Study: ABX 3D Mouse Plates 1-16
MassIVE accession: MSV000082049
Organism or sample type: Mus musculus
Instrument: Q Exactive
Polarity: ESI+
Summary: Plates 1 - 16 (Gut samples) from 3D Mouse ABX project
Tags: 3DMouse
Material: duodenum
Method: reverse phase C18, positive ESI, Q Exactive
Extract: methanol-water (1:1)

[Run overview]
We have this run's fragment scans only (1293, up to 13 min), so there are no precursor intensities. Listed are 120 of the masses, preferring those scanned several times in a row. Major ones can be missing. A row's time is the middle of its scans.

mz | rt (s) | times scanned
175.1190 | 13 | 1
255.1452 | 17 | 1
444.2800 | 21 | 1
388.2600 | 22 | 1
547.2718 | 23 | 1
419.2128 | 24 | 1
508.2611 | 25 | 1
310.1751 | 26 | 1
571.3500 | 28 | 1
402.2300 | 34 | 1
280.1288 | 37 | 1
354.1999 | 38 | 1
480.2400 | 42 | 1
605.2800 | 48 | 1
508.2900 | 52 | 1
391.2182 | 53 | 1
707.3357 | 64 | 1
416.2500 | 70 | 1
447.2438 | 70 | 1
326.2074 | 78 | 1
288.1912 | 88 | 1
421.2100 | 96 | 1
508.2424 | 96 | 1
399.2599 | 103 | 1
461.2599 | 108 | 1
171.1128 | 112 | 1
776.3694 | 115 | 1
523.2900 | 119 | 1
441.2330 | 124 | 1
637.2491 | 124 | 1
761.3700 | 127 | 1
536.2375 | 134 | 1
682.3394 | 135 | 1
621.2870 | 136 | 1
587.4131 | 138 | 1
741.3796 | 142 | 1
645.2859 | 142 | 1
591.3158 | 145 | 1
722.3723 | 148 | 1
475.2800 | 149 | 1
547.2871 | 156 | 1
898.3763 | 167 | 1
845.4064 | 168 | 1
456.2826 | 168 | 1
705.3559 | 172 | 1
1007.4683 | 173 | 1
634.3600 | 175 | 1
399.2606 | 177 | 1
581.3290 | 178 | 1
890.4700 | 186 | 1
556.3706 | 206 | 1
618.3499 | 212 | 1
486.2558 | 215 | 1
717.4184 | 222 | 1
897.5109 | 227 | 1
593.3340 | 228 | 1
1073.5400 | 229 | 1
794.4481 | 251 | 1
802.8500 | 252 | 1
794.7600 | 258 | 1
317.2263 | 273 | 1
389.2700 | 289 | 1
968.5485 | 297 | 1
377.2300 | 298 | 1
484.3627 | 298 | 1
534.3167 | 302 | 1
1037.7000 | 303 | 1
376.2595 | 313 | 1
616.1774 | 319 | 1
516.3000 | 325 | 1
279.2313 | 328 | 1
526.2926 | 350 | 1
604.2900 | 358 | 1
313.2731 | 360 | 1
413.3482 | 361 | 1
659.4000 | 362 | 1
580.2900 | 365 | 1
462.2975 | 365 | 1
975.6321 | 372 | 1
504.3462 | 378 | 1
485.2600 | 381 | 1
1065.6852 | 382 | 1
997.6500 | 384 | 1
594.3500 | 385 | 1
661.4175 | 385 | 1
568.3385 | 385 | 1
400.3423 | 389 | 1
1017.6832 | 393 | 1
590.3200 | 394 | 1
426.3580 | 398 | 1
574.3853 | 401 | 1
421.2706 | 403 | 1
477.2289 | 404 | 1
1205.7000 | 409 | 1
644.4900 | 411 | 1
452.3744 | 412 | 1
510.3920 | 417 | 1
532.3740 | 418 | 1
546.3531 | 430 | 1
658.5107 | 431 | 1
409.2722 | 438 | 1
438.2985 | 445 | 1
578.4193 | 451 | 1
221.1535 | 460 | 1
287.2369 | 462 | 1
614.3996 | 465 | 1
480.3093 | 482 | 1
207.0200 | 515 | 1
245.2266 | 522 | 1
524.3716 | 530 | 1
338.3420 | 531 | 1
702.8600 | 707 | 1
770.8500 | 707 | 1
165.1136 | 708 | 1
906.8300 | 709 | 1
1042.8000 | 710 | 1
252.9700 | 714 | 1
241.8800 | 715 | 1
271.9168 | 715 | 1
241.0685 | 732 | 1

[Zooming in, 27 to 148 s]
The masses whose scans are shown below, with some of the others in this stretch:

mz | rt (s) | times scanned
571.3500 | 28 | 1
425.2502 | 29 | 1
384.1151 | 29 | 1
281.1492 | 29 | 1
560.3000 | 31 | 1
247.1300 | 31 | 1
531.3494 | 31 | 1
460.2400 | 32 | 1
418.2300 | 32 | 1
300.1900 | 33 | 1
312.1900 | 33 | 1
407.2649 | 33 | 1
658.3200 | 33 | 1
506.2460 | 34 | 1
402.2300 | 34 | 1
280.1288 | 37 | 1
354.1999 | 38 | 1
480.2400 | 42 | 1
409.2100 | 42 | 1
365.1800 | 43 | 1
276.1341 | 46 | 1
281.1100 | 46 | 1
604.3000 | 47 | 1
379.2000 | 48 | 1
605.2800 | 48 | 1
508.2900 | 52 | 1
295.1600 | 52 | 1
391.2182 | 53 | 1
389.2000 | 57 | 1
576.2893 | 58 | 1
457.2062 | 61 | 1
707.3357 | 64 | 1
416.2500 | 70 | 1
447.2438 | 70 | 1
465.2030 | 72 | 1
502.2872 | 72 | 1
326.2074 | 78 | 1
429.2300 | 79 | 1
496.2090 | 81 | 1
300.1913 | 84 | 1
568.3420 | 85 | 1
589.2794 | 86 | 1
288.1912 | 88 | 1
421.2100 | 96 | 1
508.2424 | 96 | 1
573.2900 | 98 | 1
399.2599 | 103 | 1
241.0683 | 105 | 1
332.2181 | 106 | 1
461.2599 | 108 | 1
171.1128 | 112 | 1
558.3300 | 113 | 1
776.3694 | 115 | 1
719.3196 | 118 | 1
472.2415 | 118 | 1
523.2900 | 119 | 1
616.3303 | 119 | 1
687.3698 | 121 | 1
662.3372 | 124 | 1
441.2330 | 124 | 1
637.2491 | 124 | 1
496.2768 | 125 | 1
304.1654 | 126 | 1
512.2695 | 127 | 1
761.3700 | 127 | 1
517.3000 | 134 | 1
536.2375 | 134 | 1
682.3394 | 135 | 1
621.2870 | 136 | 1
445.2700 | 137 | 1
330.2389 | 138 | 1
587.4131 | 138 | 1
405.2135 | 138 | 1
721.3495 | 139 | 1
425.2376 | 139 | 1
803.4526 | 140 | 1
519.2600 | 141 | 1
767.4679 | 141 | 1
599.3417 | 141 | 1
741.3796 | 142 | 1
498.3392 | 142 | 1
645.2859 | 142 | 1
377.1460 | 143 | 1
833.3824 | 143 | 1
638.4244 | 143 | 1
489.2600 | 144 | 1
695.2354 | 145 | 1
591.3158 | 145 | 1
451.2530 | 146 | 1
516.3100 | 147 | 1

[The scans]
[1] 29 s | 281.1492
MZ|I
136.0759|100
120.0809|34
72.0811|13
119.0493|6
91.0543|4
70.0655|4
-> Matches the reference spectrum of Tyrosyl-Valine. Formula C14H20N2O4, ion [M+H]+, structure C(=O)(NC(C(=O)O)C(C)C)C(N)Cc1ccc(O)cc1. Class: Organic acids and derivatives > Carboxylic acids and derivatives.
Fragment ions: 70.0655 C4H8N+; 72.0811 C4H10N+ valine immonium; 91.0543 C7H7+ benzyl/tropylium; 119.0493 C8H7O+; 136.0759 C8H10NO+ tyrosine immonium

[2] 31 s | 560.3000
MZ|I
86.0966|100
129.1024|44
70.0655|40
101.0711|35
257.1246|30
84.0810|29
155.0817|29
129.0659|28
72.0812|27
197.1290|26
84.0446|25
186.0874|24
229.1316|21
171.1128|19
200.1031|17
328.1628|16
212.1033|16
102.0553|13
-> Tentative formulas, best first: C26H46N3O8S+, score 0.27. By mass alone: 171.1128 C8H15N2O2+, 155.0817 C7H11N2O2+, 129.0659 C5H9N2O2+, 102.0553 C4H8NO2+, 101.0711 C4H9N2O+, 86.0966 C5H12N+, 84.0810 C5H10N+, 84.0446 C4H6NO+, 72.0812 C4H10N+, 70.0655 C4H8N+.

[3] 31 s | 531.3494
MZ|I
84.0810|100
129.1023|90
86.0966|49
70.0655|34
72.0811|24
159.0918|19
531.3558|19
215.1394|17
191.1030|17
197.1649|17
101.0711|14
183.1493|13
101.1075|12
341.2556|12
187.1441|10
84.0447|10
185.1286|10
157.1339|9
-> C24H47N6O7+; most likely C24H46N6O7 as [M+H]+. No structure assigned. (p = 0.80). Likely class: Carboxylic acids and derivatives.
Fragment ions: 70.0655 C4H8N+; 72.0811 C4H10N+; 84.0447 C4H6NO+; 84.0810 C5H10N+; 86.0966 C5H12N+; 101.0711 C4H9N2O+; 101.1075 C5H13N2+; 157.1339 C8H17N2O+; 159.0918 C10H11N2+; 183.1493 C10H19N2O+; 185.1286 C9H17N2O2+; 187.1441 C9H19N2O2+; 191.1030 C7H15N2O4+; 197.1649 C11H21N2O+; 215.1394 C10H19N2O3+; 341.2556 C17H33N4O3+; 531.3558 C24H47N6O7+ precursor

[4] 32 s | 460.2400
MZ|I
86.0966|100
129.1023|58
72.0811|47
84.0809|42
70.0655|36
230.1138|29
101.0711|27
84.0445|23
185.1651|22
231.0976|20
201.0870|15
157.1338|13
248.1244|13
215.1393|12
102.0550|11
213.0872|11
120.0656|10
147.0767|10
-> C19H34N5O8+; most likely C19H33N5O8 as [M+H]+. No structure assigned. (p = 0.88).
Fragment ions: 70.0655 C4H8N+; 72.0811 C4H10N+; 84.0445 C4H6NO+; 84.0809 C5H10N+; 86.0966 C5H12N+; 101.0711 C4H9N2O+; 102.0550 C4H8NO2+; 120.0656 C4H10NO3+; 147.0767 C5H11N2O3+; 157.1338 C8H17N2O+; 185.1651 C10H21N2O+; 201.0870 C8H13N2O4+; 213.0872 C9H13N2O4+; 215.1393 C10H19N2O3+; 230.1138 C9H16N3O4+; 231.0976 C9H15N2O5+; 248.1244 C9H18N3O5+

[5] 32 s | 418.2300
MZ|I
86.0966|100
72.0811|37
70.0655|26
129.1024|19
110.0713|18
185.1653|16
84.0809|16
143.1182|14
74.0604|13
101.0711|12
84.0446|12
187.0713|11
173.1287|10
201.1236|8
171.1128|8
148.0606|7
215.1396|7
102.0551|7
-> Best ion formula, uncertain: C17H32N5O7+. A better scan would help confirm this. (p = 0.75).
Fragment ions: 70.0655 C4H8N+; 72.0811 C4H10N+; 74.0604 C3H8NO+; 84.0446 C4H6NO+; 84.0809 C5H10N+; 86.0966 C5H12N+; 101.0711 C4H9N2O+; 102.0551 C4H8NO2+; 110.0713 C5H8N3+; 143.1182 C7H15N2O+; 148.0606 C5H10NO4+; 171.1128 C8H15N2O2+; 173.1287 C8H17N2O2+; 185.1653 C10H21N2O+; 187.0713 C7H11N2O4+; 201.1236 C9H17N2O3+; 215.1396 C10H19N2O3+

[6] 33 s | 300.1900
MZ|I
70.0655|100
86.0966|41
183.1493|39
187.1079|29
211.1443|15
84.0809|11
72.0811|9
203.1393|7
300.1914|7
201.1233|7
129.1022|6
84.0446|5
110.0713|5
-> By mass alone: 86.0966 C5H12N+, 84.0809 C5H10N+, 72.0811 C4H10N+, 70.0655 C4H8N+.

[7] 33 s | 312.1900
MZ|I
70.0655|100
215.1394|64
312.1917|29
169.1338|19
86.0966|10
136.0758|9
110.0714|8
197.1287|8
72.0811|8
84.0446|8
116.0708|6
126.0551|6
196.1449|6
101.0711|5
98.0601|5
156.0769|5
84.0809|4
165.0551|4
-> C15H26N3O4+; most likely C15H25N3O4 as [M+H]+. No structure assigned. (p = 0.76).
Fragment ions: 70.0655 C4H8N+; 72.0811 C4H10N+; 84.0446 C4H6NO+; 84.0809 C5H10N+; 86.0966 C5H12N+; 98.0601 C5H8NO+; 101.0711 C4H9N2O+; 110.0714 C5H8N3+; 116.0708 C5H10NO2+; 126.0551 C6H8NO2+; 136.0758 C8H10NO+; 156.0769 C6H10N3O2+; 165.0551 C9H9O3+; 169.1338 C9H17N2O+; 196.1449 C10H18N3O+; 197.1287 C10H17N2O2+; 215.1394 C10H19N2O3+ loss of C5H7NO; 312.1917 C15H26N3O4+ precursor

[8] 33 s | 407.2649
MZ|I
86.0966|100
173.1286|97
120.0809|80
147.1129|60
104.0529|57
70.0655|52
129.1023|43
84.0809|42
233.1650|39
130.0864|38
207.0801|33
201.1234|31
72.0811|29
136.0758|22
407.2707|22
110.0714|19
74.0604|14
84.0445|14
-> C21H35N4O4+; most likely C21H34N4O4 as [M+H]+. No structure assigned. (p = 0.96). Likely class: Polypeptides.
Fragment ions: 70.0655 C4H8N+; 72.0811 C4H10N+; 74.0604 C3H8NO+; 84.0445 C4H6NO+; 84.0809 C5H10N+; 86.0966 C5H12N+; 110.0714 C5H8N3+; 120.0809 C8H10N+; 130.0864 C6H12NO2+; 136.0758 C8H10NO+; 147.1129 C6H15N2O2+; 173.1286 C8H17N2O2+; 201.1234 C9H17N2O3+; 207.0801 C15H11O+; 233.1650 C14H21N2O+
Ranked candidates for C21H34N4O4 [M+H]+: phenylalanylleucyllysine, CC(C)CC(NC(=O)C(N)Cc1ccccc1)C(=O)NC(CCCCN)C(=O)O, p=19%; FIK, CCC(C)C(NC(=O)C(N)Cc1ccccc1)C(=O)NC(CCCCN)C(=O)O, p=13%; leucylphenylalanyllysine, CC(C)CC(N)C(=O)NC(Cc1ccccc1)C(=O)NC(CCCCN)C(=O)O, p=3%; something else, p=65%

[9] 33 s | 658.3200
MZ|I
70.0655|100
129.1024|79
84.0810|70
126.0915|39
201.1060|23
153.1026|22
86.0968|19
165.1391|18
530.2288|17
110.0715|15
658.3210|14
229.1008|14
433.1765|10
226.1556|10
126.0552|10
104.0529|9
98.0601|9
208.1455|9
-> C28H48N7O9S+; most likely C28H47N7O9S as [M+H]+. No structure assigned. (p = 0.80).
Fragment ions: 70.0655 C4H8N+; 84.0810 C5H10N+; 86.0968 C5H12N+; 98.0601 C5H8NO+; 104.0529 C4H10NS+; 110.0715 C5H8N3+; 126.0552 C6H8NO2+; 126.0915 C7H12NO+; 153.1026 C8H13N2O+; 165.1391 C10H17N2+; 201.1060 C9H17N2OS+; 208.1455 C11H18N3O+; 226.1556 C11H20N3O2+; 530.2288 C22H36N5O8S+; 658.3210 C28H48N7O9S+ precursor
Ranked candidates for C28H47N7O9S [M+H]+: CSCCC(NC(=O)C1CCCN1C(=O)C1CCCN1C(=O)C(N)CCCCN)C(=O)NC(CC(=O)O)C(=O)NC(C)C(=O)O (in silico), p=15%; something else, p=85%

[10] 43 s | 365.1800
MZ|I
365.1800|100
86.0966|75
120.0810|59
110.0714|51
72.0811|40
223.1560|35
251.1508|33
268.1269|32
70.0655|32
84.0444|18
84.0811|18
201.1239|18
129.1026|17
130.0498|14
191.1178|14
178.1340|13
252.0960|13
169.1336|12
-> C15H26N4NaO5+; most likely C15H26N4O5 as [M+Na]+. No structure assigned. This ion alone may not settle the call. (p = 0.90).
Fragment ions: 70.0655 C4H8N+; 72.0811 C4H10N+; 84.0444 C4H6NO+; 84.0811 C5H10N+; 86.0966 C5H12N+; 110.0714 C5H8N3+; 120.0810 C8H10N+; 130.0498 C5H8NO3+; 169.1336 C9H17N2O+; 178.1340 C10H16N3+; 191.1178 C11H15N2O+; 201.1239 C9H17N2O3+; 223.1560 C11H19N4O+; 251.1508 C12H19N4O2+; 252.0960 C9H15N3NaO4+; 268.1269 C10H19N3NaO4+ loss of C5H7NO; 365.1800 C15H26N4NaO5+ precursor

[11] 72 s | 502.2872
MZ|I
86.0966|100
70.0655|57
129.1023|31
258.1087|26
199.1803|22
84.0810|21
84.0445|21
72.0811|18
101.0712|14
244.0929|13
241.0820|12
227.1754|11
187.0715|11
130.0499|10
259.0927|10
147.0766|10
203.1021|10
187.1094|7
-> Composition C22H40N5O8+; not identified further. This ion alone may not settle the call. (p = 0.91).
Fragment ions: 70.0655 C4H8N+; 72.0811 C4H10N+; 84.0445 C4H6NO+; 84.0810 C5H10N+; 86.0966 C5H12N+; 101.0712 C4H9N2O+; 130.0499 C5H8NO3+; 147.0766 C5H11N2O3+; 187.0715 C7H11N2O4+; 199.1803 C11H23N2O+; 203.1021 C8H15N2O4+; 227.1754 C12H23N2O2+; 241.0820 C10H13N2O5+; 244.0929 C9H14N3O5+; 258.1087 C10H16N3O5+; 259.0927 C10H15N2O6+

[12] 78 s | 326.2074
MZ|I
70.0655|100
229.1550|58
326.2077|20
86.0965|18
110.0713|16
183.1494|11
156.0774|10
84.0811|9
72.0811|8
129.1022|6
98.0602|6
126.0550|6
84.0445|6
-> Level 3: related to the [M+H]+ ion of diprotin A, CCC(C)C(N)C(=O)N1CCCC1C(=O)NC(C(=O)O)C(C)CC, with -CH4 (-16.0313 Da). 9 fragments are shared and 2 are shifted. Likely C16H27N3O4, observed as [M+H]+. Treat the relationship as a lead only.
Fragment ions: 70.0655 C4H8N+; 72.0811 C4H10N+; 84.0445 C4H6NO+; 84.0811 C5H10N+; 86.0965 C5H12N+; 98.0602 C5H8NO+; 126.0550 C6H8NO2+; 183.1494 C10H19N2O+; 229.1550 C11H21N2O3+ loss of C5H7NO; 326.2077 C16H28N3O4+ precursor

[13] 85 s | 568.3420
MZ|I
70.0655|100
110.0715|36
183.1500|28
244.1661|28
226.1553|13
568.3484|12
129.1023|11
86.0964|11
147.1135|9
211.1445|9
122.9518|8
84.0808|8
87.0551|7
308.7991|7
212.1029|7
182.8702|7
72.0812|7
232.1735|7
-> Best ion formula, uncertain: C24H47N7NaO7+. This ion alone may not settle the call. (p = 0.56).
Fragment ions: 70.0655 C4H8N+; 72.0812 C4H10N+; 84.0808 C5H10N+; 86.0964 C5H12N+; 87.0551 C3H7N2O+; 110.0715 C5H8N3+; 147.1135 C6H15N2O2+; 183.1500 C10H19N2O+; 211.1445 C11H19N2O2+; 212.1029 C9H14N3O3+; 226.1553 C11H20N3O2+; 244.1661 C11H22N3O3+; 568.3484 C24H47N7NaO7+ precursor

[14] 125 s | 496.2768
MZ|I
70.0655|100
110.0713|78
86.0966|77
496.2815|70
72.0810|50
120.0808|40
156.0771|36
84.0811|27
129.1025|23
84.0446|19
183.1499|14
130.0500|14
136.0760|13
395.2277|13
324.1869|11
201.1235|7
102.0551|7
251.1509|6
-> Tentative formulas, best first: C23H38N5O7+, score 0.16. By mass alone: 156.0771 C6H10N3O2+, 136.0760 C8H10NO+, 130.0500 C5H8NO3+, 120.0808 C8H10N+, 110.0713 C5H8N3+, 102.0551 C4H8NO2+, 86.0966 C5H12N+, 84.0811 C5H10N+, 84.0446 C4H6NO+, 72.0810 C4H10N+, 70.0655 C4H8N+.

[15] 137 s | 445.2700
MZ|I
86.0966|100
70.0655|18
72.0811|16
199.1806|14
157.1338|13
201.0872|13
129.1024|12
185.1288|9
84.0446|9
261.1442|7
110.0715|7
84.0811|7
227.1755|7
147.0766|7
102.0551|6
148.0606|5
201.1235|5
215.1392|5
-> Tentative formulas, best first: C25H37N2O5+, score 0.78. Under C25H37N2O5+: fragment formulas: 261.1442 C11H21N2O5+, 227.1755 C12H23N2O2+, 215.1392 C10H19N2O3+, 201.1235 C9H17N2O3+, 201.0872 C8H13N2O4+, 199.1806 C11H23N2O+, 185.1288 C9H17N2O2+, 157.1338 C8H17N2O+, 148.0606 C5H10NO4+, 147.0766 C5H11N2O3+, 102.0551 C4H8NO2+, 86.0966 C5H12N+, 84.0811 C5H10N+, 84.0446 C4H6NO+, 72.0811 C4H10N+, 70.0655 C4H8N+.

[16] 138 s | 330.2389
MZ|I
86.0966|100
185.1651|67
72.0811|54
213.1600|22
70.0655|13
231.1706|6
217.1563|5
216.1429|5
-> C16H32N3O4+; most likely C16H31N3O4 as [M+H]+. No structure assigned. (p = 1.00). Likely class: Polypeptides.
Fragment ions: 70.0655 C4H8N+; 72.0811 C4H10N+; 86.0966 C5H12N+; 185.1651 C10H21N2O+; 213.1600 C11H21N2O2+; 231.1706 C11H23N2O3+ loss of C5H9NO
Ranked candidates for C16H31N3O4 [M+H]+: Leu-Val-Val, CC(C)CC(N)C(=O)NC(C(=O)NC(C(=O)O)C(C)C)C(C)C, p=11%; Ile-Val-Val, CCC(C)C(N)C(=O)NC(C(=O)NC(C(=O)O)C(C)C)C(C)C, p=5%; Val-Ile-Val, CCC(C)C(NC(=O)C(N)C(C)C)C(=O)NC(C(=O)O)C(C)C, p=5%; Val-Leu-Val, CC(C)CC(NC(=O)C(N)C(C)C)C(=O)NC(C(=O)O)C(C)C, p=3%; something else, p=76%

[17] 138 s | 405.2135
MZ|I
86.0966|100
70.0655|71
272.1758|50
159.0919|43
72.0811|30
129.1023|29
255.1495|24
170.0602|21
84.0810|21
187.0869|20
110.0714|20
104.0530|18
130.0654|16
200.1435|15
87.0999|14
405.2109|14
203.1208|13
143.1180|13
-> [M+H]+ of C20H28N4O5; a weak lead is CCC(C)C(NC(=O)C(N)Cc1c[nH]c2ccccc12)C(=O)NC(CO)C(=O)O or something close to it. (p = 0.52). Likely class: Polypeptides.
Fragment ions: 70.0655 C4H8N+; 72.0811 C4H10N+; 84.0810 C5H10N+; 86.0966 C5H12N+; 110.0714 C5H8N3+; 130.0654 C9H8N+; 143.1180 C7H15N2O+; 159.0919 C10H11N2+; 170.0602 C11H8NO+; 187.0869 C11H11N2O+; 200.1435 C14H18N+; 255.1495 C16H19N2O+; 272.1758 C16H22N3O+; 405.2109 C20H29N4O5+ precursor
Ranked candidates for C20H28N4O5 [M+H]+: CCC(C)C(NC(=O)C(N)Cc1c[nH]c2ccccc12)C(=O)NC(CO)C(=O)O, p=15%; CC(C)CC(NC(=O)C(N)Cc1c[nH]c2ccccc12)C(=O)NC(CO)C(=O)O, p=5%; something else, p=80%

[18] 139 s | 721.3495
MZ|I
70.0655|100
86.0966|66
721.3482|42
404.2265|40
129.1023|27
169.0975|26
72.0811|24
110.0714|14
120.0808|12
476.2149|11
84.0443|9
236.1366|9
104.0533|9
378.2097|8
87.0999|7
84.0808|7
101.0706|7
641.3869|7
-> C30H50N8NaO11+; most likely C30H50N8O11 as [M+Na]+. No structure assigned. This ion alone may not settle the call. (p = 0.77).
Fragment ions: 70.0655 C4H8N+; 72.0811 C4H10N+; 84.0443 C4H6NO+; 84.0808 C5H10N+; 86.0966 C5H12N+; 101.0706 C4H9N2O+; 110.0714 C5H8N3+; 120.0808 C8H10N+; 169.0975 C8H13N2O2+; 721.3482 C30H50N8NaO11+ precursor

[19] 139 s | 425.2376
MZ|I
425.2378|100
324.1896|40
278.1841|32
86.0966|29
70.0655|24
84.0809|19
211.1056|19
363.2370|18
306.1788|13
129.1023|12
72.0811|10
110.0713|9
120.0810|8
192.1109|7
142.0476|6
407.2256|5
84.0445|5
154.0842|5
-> C18H34N4NaO6+; most likely C18H34N4O6 as [M+Na]+. No structure assigned. (p = 0.75).
Fragment ions: 70.0655 C4H8N+; 72.0811 C4H10N+; 84.0445 C4H6NO+; 84.0809 C5H10N+; 86.0966 C5H12N+; 110.0713 C5H8N3+; 120.0810 C8H10N+; 142.0476 C4H9NNaO3+; 154.0842 C6H13NNaO2+; 192.1109 C8H15N3NaO+; 211.1056 C8H16N2NaO3+; 278.1841 C13H25N3NaO2+; 306.1788 C14H25N3NaO3+; 324.1896 C14H27N3NaO4+; 363.2370 C17H32N4NaO3+ loss of CH2O3; 407.2256 C18H32N4NaO5+ loss of H2O; 425.2378 C18H34N4NaO6+ precursor

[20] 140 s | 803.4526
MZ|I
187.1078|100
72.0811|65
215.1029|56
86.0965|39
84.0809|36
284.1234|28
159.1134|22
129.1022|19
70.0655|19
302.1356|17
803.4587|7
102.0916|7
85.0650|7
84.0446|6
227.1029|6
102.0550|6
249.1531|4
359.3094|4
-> By mass alone: 159.1134 C7H15N2O2+, 102.0916 C5H12NO+, 102.0550 C4H8NO2+, 86.0965 C5H12N+, 85.0650 C5H9O+, 84.0809 C5H10N+, 84.0446 C4H6NO+, 72.0811 C4H10N+, 70.0655 C4H8N+.

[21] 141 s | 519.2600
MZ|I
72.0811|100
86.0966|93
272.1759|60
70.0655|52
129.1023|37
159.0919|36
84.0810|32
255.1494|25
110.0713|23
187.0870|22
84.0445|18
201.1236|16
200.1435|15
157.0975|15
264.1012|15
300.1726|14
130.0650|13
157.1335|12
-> Composition C21H39N6O7S+; not identified further. This ion alone may not settle the call. (p = 0.90).
Fragment ions: 70.0655 C4H8N+; 72.0811 C4H10N+; 84.0445 C4H6NO+; 84.0810 C5H10N+; 86.0966 C5H12N+; 110.0713 C5H8N3+; 130.0650 C9H8N+; 157.0975 C7H13N2O2+; 157.1335 C8H17N2O+; 159.0919 C10H11N2+; 187.0870 C11H11N2O+; 200.1435 C14H18N+; 201.1236 C9H17N2O3+; 264.1012 C9H18N3O4S+; 272.1759 C16H22N3O+

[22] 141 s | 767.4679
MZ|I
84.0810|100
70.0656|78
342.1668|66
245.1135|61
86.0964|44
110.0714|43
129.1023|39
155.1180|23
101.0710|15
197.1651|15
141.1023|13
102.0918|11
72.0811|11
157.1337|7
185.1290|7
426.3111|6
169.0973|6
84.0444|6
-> C36H63N8O10+; most likely C36H62N8O10 as [M+H]+. No structure assigned. (p = 0.77).
Fragment ions: 70.0656 C4H8N+; 72.0811 C4H10N+; 84.0444 C4H6NO+; 84.0810 C5H10N+; 86.0964 C5H12N+; 101.0710 C4H9N2O+; 102.0918 C5H12NO+; 110.0714 C5H8N3+; 141.1023 C7H13N2O+; 155.1180 C8H15N2O+; 157.1337 C8H17N2O+; 169.0973 C8H13N2O2+; 185.1290 C9H17N2O2+; 197.1651 C11H21N2O+; 245.1135 C10H17N2O5+; 426.3111 C26H40N3O2+

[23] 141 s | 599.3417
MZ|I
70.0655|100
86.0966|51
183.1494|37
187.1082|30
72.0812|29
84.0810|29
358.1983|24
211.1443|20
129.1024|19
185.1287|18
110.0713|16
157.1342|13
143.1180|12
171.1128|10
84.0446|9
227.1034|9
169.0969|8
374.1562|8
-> Best ion formula, uncertain: C27H47N6O9+. (p = 0.67).
Fragment ions: 70.0655 C4H8N+; 72.0812 C4H10N+; 84.0446 C4H6NO+; 84.0810 C5H10N+; 86.0966 C5H12N+; 110.0713 C5H8N3+; 143.1180 C7H15N2O+; 157.1342 C8H17N2O+; 169.0969 C8H13N2O2+; 171.1128 C8H15N2O2+; 183.1494 C10H19N2O+; 185.1287 C9H17N2O2+; 187.1082 C8H15N2O3+; 211.1443 C11H19N2O2+; 358.1983 C16H28N3O6+; 374.1562 C15H24N3O8+

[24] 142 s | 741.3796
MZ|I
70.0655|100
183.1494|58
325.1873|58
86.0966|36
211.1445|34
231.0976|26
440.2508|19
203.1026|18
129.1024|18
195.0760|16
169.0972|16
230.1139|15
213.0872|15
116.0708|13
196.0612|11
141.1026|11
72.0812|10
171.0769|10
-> C32H53N8O12+; most likely C32H52N8O12 as [M+H]+. No structure assigned. (p = 0.71).
Fragment ions: 70.0655 C4H8N+; 72.0812 C4H10N+; 86.0966 C5H12N+; 116.0708 C5H10NO2+; 141.1026 C7H13N2O+; 169.0972 C8H13N2O2+; 171.0769 C7H11N2O3+; 183.1494 C10H19N2O+; 195.0760 C9H11N2O3+; 203.1026 C8H15N2O4+; 211.1445 C11H19N2O2+; 213.0872 C9H13N2O4+; 230.1139 C9H16N3O4+; 231.0976 C9H15N2O5+; 325.1873 C15H25N4O4+
Ranked candidates for C32H52N8O12 [M+H]+: CC(C)CC(NC(=O)C1CCCN1C(=O)C(C)NC(=O)C(CCC(=O)O)NC(=O)C(N)C(C)O)C(=O)NC(CC(N)=O)C(=O)N1CCCC1C(=O)O (in silico), p=12%; something else, p=88%

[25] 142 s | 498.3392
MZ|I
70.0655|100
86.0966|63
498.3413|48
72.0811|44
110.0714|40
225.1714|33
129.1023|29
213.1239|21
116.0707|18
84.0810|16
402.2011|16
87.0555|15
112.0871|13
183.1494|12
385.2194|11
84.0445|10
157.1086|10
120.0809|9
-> C23H44N7O5+; most likely C23H43N7O5 as [M+H]+. No structure assigned. (p = 0.89).
Fragment ions: 70.0655 C4H8N+; 72.0811 C4H10N+; 84.0445 C4H6NO+; 84.0810 C5H10N+; 86.0966 C5H12N+; 87.0555 C3H7N2O+; 110.0714 C5H8N3+; 112.0871 C5H10N3+; 116.0707 C5H10NO2+; 120.0809 C8H10N+; 157.1086 C6H13N4O+; 183.1494 C10H19N2O+; 213.1239 C10H17N2O3+; 225.1714 C11H21N4O+; 385.2194 C16H29N6O5+; 498.3413 C23H44N7O5+ precursor
Ranked candidates for C23H43N7O5 [M+H]+: CCC(C)C(NC(=O)C(N)CCCNC(=N)N)C(=O)NC(C(=O)N1CCCC1C(=O)O)C(C)CC (in silico), p=4%; CCC(C)C(NC(=O)C(N)CCCNC(=N)N)C(=O)NC(CC(C)C)C(=O)N1CCCC1C(=O)O (in silico), p=3%; CCC(C)C(NC(=O)C(CC(C)C)NC(=O)C(N)CCCNC(=N)N)C(=O)N1CCCC1C(=O)O (in silico), p=3%; something else, p=90%

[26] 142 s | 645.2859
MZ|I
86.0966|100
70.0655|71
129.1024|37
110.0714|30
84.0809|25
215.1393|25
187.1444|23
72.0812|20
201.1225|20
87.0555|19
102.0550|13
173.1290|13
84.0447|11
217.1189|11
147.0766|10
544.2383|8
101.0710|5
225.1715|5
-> C28H42N6NaO10+; most likely C28H42N6O10 as [M+Na]+. No structure assigned. (p = 0.86). Likely class: Polypeptides. This ion alone may not settle the call.
Fragment ions: 70.0655 C4H8N+; 72.0812 C4H10N+; 84.0447 C4H6NO+; 84.0809 C5H10N+; 86.0966 C5H12N+; 87.0555 C3H7N2O+; 101.0710 C4H9N2O+; 102.0550 C4H8NO2+; 110.0714 C5H8N3+; 147.0766 C5H11N2O3+; 173.1290 C8H17N2O2+; 187.1444 C9H19N2O2+; 215.1393 C10H19N2O3+; 217.1189 C9H17N2O4+; 225.1715 C11H21N4O+; 544.2383 C24H35N5NaO8+

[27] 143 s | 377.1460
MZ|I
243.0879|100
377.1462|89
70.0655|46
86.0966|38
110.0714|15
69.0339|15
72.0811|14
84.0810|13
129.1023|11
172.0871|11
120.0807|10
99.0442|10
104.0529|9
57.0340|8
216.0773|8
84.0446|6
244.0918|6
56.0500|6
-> Likely Riboflavin, Cc1cc2nc3c(=O)[nH]c(=O)nc-3n(CC(O)C(O)C(O)CO)c2cc1C (C17H20N4O6, [M+H]+). (p = 0.88). Likely class: Pteridines and derivatives.
Fragment ions: 56.0500 C3H6N+; 57.0340 C3H5O+; 69.0339 C4H5O+; 70.0655 C4H8N+; 72.0811 C4H10N+; 84.0446 C4H6NO+; 84.0810 C5H10N+; 86.0966 C5H12N+; 99.0442 C5H7O2+; 110.0714 C5H8N3+; 120.0807 C8H10N+; 172.0871 C10H10N3+; 216.0773 C11H10N3O2+; 243.0879 C12H11N4O2+ (*n1c2nc(=O)[nH]c(=O)c-2nc2cc(C)c(C)cc21); 377.1462 C17H21N4O6+ precursor
Ranked candidates for C17H20N4O6 [M+H]+: Riboflavin, Cc1cc2nc3c(=O)[nH]c(=O)nc-3n(CC(O)C(O)C(O)CO)c2cc1C, p=88%; something else, p=12%

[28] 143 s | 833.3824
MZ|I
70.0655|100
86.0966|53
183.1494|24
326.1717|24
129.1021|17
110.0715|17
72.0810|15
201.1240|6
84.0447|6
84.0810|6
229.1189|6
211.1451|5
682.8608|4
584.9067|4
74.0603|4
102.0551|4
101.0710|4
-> By mass alone: 110.0715 C5H8N3+, 86.0966 C5H12N+, 84.0810 C5H10N+, 84.0447 C4H6NO+, 72.0810 C4H10N+, 70.0655 C4H8N+.

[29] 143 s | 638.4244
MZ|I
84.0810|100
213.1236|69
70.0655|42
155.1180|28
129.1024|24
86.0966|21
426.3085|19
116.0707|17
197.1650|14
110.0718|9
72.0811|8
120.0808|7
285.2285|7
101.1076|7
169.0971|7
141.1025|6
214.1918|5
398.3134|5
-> C31H56N7O7+; most likely C31H55N7O7 as [M+H]+. No structure assigned. (p = 0.89). Likely class: Polypeptides.
Fragment ions: 70.0655 C4H8N+; 72.0811 C4H10N+; 84.0810 C5H10N+; 86.0966 C5H12N+; 101.1076 C5H13N2+; 110.0718 C5H8N3+; 116.0707 C5H10NO2+; 120.0808 C8H10N+; 141.1025 C7H13N2O+; 155.1180 C8H15N2O+; 169.0971 C8H13N2O2+; 197.1650 C11H21N2O+; 213.1236 C10H17N2O3+; 214.1918 C11H24N3O+; 285.2285 C14H29N4O2+; 398.3134 C20H40N5O3+; 426.3085 C21H40N5O4+

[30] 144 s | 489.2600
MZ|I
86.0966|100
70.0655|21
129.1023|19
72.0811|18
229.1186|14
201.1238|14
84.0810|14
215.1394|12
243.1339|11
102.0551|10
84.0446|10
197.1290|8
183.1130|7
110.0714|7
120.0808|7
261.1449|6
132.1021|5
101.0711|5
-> Tentative formulas, best first: C26H37N2O7+, score 0.65. Under C26H37N2O7+: assigned ions: 261.1449 C11H21N2O5+, 243.1339 C11H19N2O4+, 229.1186 C10H17N2O4+, 215.1394 C10H19N2O3+, 201.1238 C9H17N2O3+, 197.1290 C10H17N2O2+, 183.1130 C9H15N2O2+, 132.1021 C6H14NO2+, 120.0808 C8H10N+, 102.0551 C4H8NO2+, 101.0711 C4H9N2O+, 86.0966 C5H12N+, 84.0810 C5H10N+, 84.0446 C4H6NO+, 72.0811 C4H10N+, 70.0655 C4H8N+.

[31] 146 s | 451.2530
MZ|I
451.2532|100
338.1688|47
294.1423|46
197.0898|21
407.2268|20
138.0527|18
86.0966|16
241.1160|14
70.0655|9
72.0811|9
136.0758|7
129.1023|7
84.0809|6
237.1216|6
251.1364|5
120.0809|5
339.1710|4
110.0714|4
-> C20H36N4NaO6+; most likely C20H36N4O6 as [M+Na]+. No structure assigned. (p = 0.97).
Fragment ions: 70.0655 C4H8N+; 72.0811 C4H10N+; 84.0809 C5H10N+; 86.0966 C5H12N+; 110.0714 C5H8N3+; 120.0809 C8H10N+; 136.0758 C8H10NO+; 138.0527 C5H9NNaO2+; 197.0898 C7H14N2NaO3+; 237.1216 C10H18N2NaO3+; 241.1160 C9H18N2NaO4+; 251.1364 C11H20N2NaO3+; 294.1423 C12H21N3NaO4+; 338.1688 C14H25N3NaO5+; 407.2268 C18H32N4NaO5+ loss of C2H4O; 451.2532 C20H36N4NaO6+ precursor
Ranked candidates for C20H36N4O6 [M+Na]+: CCC(C)C(NC(=O)C1CCCN1C(=O)C(NC(=O)C(N)C(C)O)C(C)C)C(=O)O (in silico), p=6%; CC(C)CC(NC(=O)C1CCCN1C(=O)C(NC(=O)C(N)C(C)O)C(C)C)C(=O)O (in silico), p=6%; something else, p=88%

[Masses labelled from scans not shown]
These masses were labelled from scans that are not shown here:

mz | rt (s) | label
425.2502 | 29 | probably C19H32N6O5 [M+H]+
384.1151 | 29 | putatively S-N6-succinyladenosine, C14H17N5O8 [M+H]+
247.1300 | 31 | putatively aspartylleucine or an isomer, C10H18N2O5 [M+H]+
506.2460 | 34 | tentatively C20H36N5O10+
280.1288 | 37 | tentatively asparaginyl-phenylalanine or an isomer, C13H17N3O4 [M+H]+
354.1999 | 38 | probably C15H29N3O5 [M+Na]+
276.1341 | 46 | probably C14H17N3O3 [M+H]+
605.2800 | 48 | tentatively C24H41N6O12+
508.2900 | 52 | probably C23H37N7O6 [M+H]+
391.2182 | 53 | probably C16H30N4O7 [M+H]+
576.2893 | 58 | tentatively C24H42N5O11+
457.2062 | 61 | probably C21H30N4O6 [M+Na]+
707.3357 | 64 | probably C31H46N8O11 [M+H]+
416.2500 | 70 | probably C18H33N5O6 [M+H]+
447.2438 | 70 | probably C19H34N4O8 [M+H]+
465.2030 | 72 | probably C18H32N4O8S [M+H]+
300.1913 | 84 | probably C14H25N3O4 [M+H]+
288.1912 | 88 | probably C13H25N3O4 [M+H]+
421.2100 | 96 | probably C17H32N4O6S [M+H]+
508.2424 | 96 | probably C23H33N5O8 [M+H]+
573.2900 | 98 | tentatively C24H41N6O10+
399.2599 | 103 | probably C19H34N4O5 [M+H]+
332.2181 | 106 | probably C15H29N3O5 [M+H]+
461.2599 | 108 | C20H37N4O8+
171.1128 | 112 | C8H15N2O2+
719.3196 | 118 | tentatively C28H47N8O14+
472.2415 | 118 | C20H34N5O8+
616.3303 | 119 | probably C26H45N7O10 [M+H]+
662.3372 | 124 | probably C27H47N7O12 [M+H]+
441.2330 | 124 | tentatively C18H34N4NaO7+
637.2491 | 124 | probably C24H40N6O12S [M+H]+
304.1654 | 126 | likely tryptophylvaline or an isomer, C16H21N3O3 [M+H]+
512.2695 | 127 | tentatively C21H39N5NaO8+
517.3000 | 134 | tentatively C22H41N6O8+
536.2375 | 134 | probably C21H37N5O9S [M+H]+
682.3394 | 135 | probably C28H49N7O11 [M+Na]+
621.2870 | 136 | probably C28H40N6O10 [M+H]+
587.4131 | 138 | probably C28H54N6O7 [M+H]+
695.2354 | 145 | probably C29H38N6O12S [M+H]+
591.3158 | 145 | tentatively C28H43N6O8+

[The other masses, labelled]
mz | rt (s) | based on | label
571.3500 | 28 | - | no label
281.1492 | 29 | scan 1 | putatively Tyrosyl-Valine, C14H20N2O4 [M+H]+
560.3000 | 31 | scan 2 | no label
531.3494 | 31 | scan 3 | probably C24H46N6O7 [M+H]+
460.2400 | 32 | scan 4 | probably C19H33N5O8 [M+H]+
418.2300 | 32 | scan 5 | tentatively C17H32N5O7+
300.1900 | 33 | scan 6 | no label
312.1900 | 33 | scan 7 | probably C15H25N3O4 [M+H]+
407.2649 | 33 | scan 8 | probably C21H34N4O4 [M+H]+
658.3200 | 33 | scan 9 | probably C28H47N7O9S [M+H]+
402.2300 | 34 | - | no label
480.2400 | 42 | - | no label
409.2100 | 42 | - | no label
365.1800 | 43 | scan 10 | probably C15H26N4O5 [M+Na]+
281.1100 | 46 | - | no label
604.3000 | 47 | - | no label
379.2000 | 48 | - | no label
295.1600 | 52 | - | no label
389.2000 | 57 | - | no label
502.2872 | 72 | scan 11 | probably C22H40N5O8+
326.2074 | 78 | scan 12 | probably C16H27N3O4 [M+H]+
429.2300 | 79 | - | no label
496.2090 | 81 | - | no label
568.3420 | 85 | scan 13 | tentatively C24H47N7NaO7+
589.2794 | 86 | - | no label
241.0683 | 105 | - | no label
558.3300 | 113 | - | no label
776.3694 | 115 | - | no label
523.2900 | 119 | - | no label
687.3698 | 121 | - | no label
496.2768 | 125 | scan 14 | no label
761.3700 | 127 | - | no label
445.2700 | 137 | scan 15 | no label
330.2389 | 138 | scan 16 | probably C16H31N3O4 [M+H]+
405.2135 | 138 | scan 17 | tentatively CCC(C)C(NC(=O)C(N)Cc1c[nH]c2ccccc12)C(=O)NC(CO)C(=O)O or an isomer, C20H28N4O5 [M+H]+
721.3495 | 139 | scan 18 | probably C30H50N8O11 [M+Na]+
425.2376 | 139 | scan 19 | probably C18H34N4O6 [M+Na]+
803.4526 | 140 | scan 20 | no label
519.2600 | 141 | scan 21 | probably C21H39N6O7S+
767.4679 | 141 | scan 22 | probably C36H62N8O10 [M+H]+
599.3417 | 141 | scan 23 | tentatively C27H47N6O9+
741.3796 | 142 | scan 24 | probably C32H52N8O12 [M+H]+
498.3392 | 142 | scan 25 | probably C23H43N7O5 [M+H]+
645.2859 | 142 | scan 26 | probably C28H42N6O10 [M+Na]+
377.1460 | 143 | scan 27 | likely Riboflavin, C17H20N4O6 [M+H]+
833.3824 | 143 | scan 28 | no label
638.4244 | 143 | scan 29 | probably C31H55N7O7 [M+H]+
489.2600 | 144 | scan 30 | no label
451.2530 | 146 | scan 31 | probably C20H36N4O6 [M+Na]+
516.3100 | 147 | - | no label